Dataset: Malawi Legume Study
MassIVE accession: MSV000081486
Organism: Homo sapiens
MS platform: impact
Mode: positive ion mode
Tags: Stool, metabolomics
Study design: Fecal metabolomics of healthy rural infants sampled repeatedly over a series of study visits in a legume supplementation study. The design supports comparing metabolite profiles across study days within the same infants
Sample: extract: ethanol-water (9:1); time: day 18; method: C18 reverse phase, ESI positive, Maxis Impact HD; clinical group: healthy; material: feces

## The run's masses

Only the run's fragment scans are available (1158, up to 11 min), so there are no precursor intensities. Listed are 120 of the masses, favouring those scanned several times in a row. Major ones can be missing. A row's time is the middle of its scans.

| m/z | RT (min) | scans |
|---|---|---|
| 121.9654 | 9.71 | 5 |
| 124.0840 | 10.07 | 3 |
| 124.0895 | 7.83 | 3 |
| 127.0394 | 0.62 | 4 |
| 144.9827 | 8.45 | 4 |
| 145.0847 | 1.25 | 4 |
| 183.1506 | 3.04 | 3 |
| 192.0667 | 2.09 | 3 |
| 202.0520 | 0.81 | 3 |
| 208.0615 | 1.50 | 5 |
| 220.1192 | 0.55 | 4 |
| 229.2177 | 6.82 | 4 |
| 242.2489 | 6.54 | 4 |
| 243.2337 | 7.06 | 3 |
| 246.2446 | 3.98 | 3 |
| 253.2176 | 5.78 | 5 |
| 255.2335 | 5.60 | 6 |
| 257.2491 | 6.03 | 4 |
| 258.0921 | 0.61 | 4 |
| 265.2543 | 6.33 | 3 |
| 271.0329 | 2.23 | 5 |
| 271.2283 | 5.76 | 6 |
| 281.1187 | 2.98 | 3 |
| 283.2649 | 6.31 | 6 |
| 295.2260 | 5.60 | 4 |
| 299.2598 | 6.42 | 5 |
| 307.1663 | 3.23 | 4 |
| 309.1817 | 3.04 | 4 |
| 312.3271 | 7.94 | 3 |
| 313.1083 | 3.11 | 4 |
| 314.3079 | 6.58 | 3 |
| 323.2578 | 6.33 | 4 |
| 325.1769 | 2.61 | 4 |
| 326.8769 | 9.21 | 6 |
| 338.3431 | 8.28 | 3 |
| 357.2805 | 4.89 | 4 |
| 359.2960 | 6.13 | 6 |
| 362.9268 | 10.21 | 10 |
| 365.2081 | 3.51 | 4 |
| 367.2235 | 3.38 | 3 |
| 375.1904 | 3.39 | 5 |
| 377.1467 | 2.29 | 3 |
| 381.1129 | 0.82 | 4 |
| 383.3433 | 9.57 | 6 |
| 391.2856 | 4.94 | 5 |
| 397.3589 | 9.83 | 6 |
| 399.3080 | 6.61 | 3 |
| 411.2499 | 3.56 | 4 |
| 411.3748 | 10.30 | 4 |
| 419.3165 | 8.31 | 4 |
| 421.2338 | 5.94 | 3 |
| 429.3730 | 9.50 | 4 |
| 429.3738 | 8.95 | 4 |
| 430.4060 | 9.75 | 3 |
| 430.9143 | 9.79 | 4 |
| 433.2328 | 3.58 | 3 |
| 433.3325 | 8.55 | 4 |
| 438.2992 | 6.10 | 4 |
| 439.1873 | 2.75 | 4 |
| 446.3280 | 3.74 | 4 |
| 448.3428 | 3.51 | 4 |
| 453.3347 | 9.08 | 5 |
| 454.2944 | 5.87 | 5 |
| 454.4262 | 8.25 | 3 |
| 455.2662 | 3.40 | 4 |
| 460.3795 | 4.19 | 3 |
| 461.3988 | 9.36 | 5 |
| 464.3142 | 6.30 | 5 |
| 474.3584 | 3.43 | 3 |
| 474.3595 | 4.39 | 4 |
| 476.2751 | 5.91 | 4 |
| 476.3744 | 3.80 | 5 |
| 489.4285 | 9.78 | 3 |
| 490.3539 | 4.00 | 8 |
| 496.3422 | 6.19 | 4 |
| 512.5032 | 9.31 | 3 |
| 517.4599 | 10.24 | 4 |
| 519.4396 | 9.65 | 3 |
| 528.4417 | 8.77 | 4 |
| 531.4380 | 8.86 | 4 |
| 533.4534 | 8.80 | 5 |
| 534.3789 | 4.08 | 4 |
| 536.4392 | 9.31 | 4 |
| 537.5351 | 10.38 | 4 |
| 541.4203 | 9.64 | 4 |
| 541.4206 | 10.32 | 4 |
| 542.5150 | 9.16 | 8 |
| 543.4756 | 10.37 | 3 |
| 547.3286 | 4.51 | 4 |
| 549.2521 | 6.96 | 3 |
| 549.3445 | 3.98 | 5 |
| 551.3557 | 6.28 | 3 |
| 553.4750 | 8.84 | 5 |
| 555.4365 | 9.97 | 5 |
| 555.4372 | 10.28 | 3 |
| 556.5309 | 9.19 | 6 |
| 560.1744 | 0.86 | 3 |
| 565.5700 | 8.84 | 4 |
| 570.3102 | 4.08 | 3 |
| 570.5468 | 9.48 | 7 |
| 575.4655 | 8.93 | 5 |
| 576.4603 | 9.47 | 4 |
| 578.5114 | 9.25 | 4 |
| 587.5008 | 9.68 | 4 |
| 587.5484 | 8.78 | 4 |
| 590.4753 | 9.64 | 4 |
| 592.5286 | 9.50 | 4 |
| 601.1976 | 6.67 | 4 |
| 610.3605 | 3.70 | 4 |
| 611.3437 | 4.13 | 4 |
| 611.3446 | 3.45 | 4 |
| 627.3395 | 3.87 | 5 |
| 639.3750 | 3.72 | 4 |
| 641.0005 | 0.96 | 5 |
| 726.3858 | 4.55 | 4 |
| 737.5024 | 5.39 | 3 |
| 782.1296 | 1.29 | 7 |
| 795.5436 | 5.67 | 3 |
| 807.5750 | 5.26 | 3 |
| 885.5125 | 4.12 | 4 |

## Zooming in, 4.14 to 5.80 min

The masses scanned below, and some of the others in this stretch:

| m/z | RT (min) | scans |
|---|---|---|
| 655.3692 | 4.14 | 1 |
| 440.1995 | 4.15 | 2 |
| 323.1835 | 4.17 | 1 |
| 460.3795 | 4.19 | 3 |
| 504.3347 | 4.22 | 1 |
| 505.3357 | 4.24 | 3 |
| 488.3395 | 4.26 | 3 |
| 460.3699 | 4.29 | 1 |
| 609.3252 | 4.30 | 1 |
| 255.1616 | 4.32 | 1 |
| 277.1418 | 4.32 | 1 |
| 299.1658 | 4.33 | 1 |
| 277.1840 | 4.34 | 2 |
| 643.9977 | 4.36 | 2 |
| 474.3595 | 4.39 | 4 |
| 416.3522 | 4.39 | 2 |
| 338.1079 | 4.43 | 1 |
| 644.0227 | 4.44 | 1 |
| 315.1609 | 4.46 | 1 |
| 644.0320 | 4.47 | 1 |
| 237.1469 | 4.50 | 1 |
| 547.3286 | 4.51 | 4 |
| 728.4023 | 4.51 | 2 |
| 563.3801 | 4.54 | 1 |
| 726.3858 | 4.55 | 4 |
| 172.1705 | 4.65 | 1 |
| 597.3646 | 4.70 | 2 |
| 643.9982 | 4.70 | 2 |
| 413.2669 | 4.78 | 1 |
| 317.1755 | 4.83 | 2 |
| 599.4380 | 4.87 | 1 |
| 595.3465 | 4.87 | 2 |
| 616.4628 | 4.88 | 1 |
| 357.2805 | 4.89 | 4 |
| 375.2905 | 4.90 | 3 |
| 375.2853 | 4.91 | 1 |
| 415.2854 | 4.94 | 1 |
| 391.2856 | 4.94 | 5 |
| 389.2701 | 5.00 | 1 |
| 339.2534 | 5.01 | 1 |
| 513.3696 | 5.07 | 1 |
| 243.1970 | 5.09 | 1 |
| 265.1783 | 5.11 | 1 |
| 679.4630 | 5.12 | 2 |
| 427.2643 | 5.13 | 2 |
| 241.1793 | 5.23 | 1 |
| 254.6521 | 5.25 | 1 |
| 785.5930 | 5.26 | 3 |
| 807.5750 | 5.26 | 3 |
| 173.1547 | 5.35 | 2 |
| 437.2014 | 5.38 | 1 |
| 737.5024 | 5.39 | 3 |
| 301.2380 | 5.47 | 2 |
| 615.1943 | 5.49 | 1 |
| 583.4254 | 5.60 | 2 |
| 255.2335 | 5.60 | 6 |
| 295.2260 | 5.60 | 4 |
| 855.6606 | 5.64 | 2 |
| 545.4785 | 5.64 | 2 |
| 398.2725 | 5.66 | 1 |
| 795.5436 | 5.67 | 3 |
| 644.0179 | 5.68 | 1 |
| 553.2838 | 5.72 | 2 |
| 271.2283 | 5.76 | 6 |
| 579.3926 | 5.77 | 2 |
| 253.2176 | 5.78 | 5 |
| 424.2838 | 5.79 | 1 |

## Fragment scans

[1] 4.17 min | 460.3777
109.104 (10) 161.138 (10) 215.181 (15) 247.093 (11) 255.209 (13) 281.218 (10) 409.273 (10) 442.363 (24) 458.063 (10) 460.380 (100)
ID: Tentative composition C29H50NO3+.

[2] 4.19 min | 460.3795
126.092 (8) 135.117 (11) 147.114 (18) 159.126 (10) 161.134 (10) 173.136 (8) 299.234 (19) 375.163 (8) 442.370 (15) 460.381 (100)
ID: Precursor loses H2O to 442.370. Tentative composition C29H50NO3+.

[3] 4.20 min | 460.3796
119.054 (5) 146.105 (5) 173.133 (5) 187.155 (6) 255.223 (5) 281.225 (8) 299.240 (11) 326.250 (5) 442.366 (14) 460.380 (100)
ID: Tentative composition C29H50NO3+.

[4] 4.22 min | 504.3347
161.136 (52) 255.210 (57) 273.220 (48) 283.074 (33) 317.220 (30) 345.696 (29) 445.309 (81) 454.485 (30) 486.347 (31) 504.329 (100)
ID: Tentative composition C29H46NO6+. This scan alone may not settle the call. Much of the strong signal is not assigned to this ion.

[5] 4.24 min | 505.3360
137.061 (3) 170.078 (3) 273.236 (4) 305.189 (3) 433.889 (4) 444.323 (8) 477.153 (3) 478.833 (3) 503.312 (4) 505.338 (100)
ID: The ion is C24H50NaO9+. Another ion of the same compound would help confirm this.

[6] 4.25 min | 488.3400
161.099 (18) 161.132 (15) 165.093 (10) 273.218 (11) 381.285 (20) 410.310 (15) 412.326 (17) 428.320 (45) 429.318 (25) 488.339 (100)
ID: Precursor loses C2H4O2 to 428.320. Tentative composition C29H46NO5+. This scan alone may not settle the call.

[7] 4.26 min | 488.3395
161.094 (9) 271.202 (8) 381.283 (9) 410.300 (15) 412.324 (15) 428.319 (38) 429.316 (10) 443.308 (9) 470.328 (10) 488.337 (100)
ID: Precursor loses H2O to 470.328, C2H4O2 to 428.319. Tentative composition C29H46NO5+.

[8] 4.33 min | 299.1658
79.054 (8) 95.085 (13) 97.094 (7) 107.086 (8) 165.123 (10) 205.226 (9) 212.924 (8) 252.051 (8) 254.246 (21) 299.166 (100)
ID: Tentative composition C14H28NaO3S+. Another ion of the same compound would help confirm this.

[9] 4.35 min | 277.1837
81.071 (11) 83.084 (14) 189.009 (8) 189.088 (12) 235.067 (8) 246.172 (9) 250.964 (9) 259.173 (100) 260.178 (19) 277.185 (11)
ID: Precursor loses H2O to 259.173. Ion C14H29O3S+, likely [M+H]+ of C14H28O3S; structure open.

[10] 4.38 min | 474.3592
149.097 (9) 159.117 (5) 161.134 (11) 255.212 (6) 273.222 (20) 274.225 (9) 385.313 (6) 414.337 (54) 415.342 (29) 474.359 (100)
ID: The ion is C29H48NO4+. Class: Steroids and steroid derivatives.

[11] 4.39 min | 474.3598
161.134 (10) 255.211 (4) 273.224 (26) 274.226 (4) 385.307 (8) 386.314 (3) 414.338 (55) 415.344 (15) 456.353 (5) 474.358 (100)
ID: The ion is C29H48NO4+.

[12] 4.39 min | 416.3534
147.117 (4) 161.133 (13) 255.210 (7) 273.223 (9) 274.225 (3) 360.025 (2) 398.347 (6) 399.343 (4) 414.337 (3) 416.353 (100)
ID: The ion is C27H46NO2+. Class: Steroids and steroid derivatives.

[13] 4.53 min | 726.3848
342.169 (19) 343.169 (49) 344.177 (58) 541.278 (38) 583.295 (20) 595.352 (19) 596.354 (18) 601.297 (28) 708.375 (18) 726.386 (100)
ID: Precursor loses H2O to 708.375. Tentative formulas, best first: C40H56NO11+, score 0.52. If right, neutral C40H55NO11, [M+H]+.

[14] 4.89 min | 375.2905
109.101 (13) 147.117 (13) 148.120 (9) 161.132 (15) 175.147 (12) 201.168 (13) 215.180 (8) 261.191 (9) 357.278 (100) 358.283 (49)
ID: The ion is C24H39O3+. Class: Steroids and steroid derivatives.

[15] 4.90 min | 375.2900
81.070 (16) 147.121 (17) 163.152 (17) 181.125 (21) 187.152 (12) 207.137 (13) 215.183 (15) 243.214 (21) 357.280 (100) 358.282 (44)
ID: The ion is C24H39O3+.

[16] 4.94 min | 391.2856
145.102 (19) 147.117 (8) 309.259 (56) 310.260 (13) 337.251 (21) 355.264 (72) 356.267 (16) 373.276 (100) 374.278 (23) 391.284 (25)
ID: [M+H]+ of C24H38O4. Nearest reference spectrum 12-Ketolithocholic acid, C(CC(C)C1CCC2C3CCC4CC(O)CCC4(C)C3CC(=O)C12C)C(=O)O; the fit is partial, so an isomer is as likely.

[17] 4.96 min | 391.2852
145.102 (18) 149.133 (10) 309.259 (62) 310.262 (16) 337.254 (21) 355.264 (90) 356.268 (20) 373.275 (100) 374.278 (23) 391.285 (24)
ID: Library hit: 12-Ketolithocholic acid; C24H38O4; [M+H]+; CC(CCC(=O)O)C1CCC2C3CCC4CC(O)CCC4(C)C3CC(=O)C12C. Regioisomers cannot be ruled out by MS2.

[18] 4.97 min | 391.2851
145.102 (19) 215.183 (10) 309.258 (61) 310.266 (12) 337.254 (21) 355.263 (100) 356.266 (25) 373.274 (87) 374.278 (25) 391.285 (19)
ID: C24H38O4, seen as [M+H]+. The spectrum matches 12-Ketolithocholic acid, CC(CCC(=O)O)C1CCC2C3CCC4CC(O)CCC4(C)C3CC(=O)C12C (MSI level 2). A positional isomer or stereoisomer could give the same spectrum. Compound class: Steroids and steroid derivatives.

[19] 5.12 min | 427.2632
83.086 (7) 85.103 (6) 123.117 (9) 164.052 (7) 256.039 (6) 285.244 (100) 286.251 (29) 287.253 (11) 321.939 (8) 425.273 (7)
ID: Low-mass fragments fit 123.117 C9H15+, 83.086 C6H11+. Tentative formulas, best first: C22H39N2O4S+, score 0.09.

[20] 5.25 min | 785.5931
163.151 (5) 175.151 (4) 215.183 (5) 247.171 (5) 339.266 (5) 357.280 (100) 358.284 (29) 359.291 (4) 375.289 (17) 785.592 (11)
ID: The ion is C48H81O8+. Class: Steroids and steroid derivatives.

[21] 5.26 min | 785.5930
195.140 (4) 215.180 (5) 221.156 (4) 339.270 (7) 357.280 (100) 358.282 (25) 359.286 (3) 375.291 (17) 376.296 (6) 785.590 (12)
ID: The ion is C48H81O8+. Class: Steroids and steroid derivatives.

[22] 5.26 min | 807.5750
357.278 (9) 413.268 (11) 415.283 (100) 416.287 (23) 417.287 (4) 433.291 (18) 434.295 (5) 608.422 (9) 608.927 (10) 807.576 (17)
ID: The ion is C48H80NaO8+. Class: Steroids and steroid derivatives.

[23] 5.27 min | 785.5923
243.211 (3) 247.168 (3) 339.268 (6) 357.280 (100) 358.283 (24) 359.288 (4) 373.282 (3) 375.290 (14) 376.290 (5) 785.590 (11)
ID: The ion is C48H81O8+. Class: Steroids and steroid derivatives.

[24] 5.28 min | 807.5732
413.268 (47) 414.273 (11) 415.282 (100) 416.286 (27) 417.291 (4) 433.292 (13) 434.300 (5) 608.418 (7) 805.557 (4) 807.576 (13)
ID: The ion is C48H80NaO8+. Class: Steroids and steroid derivatives.

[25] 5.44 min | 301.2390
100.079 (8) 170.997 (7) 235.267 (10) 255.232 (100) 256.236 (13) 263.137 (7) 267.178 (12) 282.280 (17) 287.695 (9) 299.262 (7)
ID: Precursor loses CH2O2 to 255.232. Tentative composition C17H33O4+. This scan alone may not settle the call.

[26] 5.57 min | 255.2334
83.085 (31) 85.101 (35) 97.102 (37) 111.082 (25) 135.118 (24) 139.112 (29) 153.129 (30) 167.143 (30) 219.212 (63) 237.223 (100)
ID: The ion is C16H31O2+.

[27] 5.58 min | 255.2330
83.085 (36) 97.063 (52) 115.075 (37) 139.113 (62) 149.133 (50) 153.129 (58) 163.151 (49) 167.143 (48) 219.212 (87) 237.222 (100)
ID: The ion is C16H31O2+.

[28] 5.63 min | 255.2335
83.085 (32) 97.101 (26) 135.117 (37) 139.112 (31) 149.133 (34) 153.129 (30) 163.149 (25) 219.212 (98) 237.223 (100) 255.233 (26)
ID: The ion is C16H31O2+.

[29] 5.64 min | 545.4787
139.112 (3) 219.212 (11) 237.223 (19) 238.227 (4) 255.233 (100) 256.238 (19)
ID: The ion is C32H65O6+. Class: Fatty Acyls.

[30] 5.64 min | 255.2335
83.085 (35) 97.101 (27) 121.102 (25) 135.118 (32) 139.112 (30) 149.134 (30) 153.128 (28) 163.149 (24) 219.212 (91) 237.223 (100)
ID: The ion is C16H31O2+.

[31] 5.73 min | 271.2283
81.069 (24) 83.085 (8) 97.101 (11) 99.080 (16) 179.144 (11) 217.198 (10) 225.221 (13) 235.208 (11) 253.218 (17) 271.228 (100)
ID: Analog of FA 18:2;O; mass difference -26.0157, -C2H2. 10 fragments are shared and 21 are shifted. That gives C16H30O3 ([M+H]+). The scaffold is a hypothesis.

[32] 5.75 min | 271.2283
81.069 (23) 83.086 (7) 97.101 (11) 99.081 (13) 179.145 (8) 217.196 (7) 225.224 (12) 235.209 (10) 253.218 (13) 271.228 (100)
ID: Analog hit: FA 18:2;O | [M+H]+ | delta -26.0157 | -C2H2. (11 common, 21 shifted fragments) Formula C16H30O3, [M+H]+. The link is tentative.

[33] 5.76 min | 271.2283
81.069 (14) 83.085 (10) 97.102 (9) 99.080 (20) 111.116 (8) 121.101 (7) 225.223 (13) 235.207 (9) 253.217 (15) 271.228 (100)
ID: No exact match. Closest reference: FA 18:2;O ([M+H]+ 297.2424), shifted by -26.0157 (-C2H2). (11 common, 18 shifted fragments) So [M+H]+ of C16H30O3. The formula is firmer than the structure.

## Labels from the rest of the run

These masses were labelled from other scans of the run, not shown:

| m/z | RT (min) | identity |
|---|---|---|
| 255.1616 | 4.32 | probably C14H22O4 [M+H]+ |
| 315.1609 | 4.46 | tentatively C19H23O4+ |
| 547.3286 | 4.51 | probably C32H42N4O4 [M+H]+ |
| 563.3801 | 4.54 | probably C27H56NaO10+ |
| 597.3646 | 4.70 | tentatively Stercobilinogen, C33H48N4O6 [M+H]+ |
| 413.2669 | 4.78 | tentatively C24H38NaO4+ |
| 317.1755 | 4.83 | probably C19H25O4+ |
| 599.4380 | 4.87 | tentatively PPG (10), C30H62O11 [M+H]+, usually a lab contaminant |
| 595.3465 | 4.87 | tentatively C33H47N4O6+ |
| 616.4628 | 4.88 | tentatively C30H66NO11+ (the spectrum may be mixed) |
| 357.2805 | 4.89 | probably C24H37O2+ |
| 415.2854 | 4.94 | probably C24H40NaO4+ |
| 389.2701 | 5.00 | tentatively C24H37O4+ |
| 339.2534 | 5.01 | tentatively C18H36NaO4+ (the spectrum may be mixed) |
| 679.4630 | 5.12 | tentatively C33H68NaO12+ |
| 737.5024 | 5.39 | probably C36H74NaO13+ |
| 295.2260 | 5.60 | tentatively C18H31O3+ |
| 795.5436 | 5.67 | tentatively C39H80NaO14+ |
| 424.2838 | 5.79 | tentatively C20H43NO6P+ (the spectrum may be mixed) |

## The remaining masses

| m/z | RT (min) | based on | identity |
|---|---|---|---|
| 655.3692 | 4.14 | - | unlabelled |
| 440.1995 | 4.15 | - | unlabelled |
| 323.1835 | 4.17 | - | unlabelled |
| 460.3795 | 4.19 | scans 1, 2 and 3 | tentatively C29H50NO3+ |
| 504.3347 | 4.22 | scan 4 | tentatively C29H46NO6+ (the spectrum may be mixed) |
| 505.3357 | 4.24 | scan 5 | probably C24H50NaO9+ |
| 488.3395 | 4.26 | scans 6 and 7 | tentatively C29H46NO5+ |
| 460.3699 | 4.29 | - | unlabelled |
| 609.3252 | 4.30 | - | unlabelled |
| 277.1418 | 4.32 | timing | probably [M+Na]+ of the molecule that gives 255.1616 (C14H22O4) |
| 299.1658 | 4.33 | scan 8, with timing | probably [M+Na]+ of the molecule that gives 277.1840 (C14H28O3S) |
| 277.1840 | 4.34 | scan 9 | probably C14H28O3S [M+H]+ |
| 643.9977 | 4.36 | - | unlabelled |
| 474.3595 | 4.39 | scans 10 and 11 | C29H48NO4+ |
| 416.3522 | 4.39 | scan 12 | C27H46NO2+ |
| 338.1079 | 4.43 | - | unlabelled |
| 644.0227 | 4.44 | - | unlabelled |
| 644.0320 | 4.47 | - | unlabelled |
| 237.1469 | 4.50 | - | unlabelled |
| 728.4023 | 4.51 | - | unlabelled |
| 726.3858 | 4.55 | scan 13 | unlabelled |
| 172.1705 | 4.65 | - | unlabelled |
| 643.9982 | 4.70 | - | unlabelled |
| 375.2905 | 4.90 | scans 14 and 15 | C24H39O3+ |
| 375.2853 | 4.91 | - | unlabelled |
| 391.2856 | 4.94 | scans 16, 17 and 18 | putatively 12-Ketolithocholic acid, C24H38O4 [M+H]+ |
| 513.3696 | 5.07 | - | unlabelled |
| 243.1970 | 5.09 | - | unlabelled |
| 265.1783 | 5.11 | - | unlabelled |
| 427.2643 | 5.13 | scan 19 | unlabelled |
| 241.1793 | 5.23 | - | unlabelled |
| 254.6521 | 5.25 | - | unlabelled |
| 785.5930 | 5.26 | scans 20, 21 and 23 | C48H81O8+ |
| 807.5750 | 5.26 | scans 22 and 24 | C48H80NaO8+ |
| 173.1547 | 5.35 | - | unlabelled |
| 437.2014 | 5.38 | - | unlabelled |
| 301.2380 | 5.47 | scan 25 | tentatively C17H33O4+ |
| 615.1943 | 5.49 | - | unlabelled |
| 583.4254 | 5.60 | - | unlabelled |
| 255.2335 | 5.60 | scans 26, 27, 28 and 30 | C16H31O2+ |
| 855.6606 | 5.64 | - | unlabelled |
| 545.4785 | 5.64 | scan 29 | C32H65O6+ |
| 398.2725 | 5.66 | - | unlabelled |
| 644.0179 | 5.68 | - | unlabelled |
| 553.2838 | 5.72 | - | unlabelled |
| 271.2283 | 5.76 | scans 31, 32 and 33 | probably C16H30O3 [M+H]+ |
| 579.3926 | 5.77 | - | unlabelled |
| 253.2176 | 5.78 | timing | probably [M+H-H2O]+ of the molecule that gives 271.2283 (C16H30O3) |

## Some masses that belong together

- At 4.32 min, 2 masses probably come from one molecule, C14H22O4: 255.1616 [M+H]+ and 277.1418 [M+Na]+.
- At 4.34 min, 2 masses probably come from one molecule, C14H28O3S: 277.1840 [M+H]+ and 299.1658 [M+Na]+.
- At 5.76 min, 2 masses probably come from one molecule, C16H30O3: 271.2283 [M+H]+ and 253.2176 [M+H-H2O]+.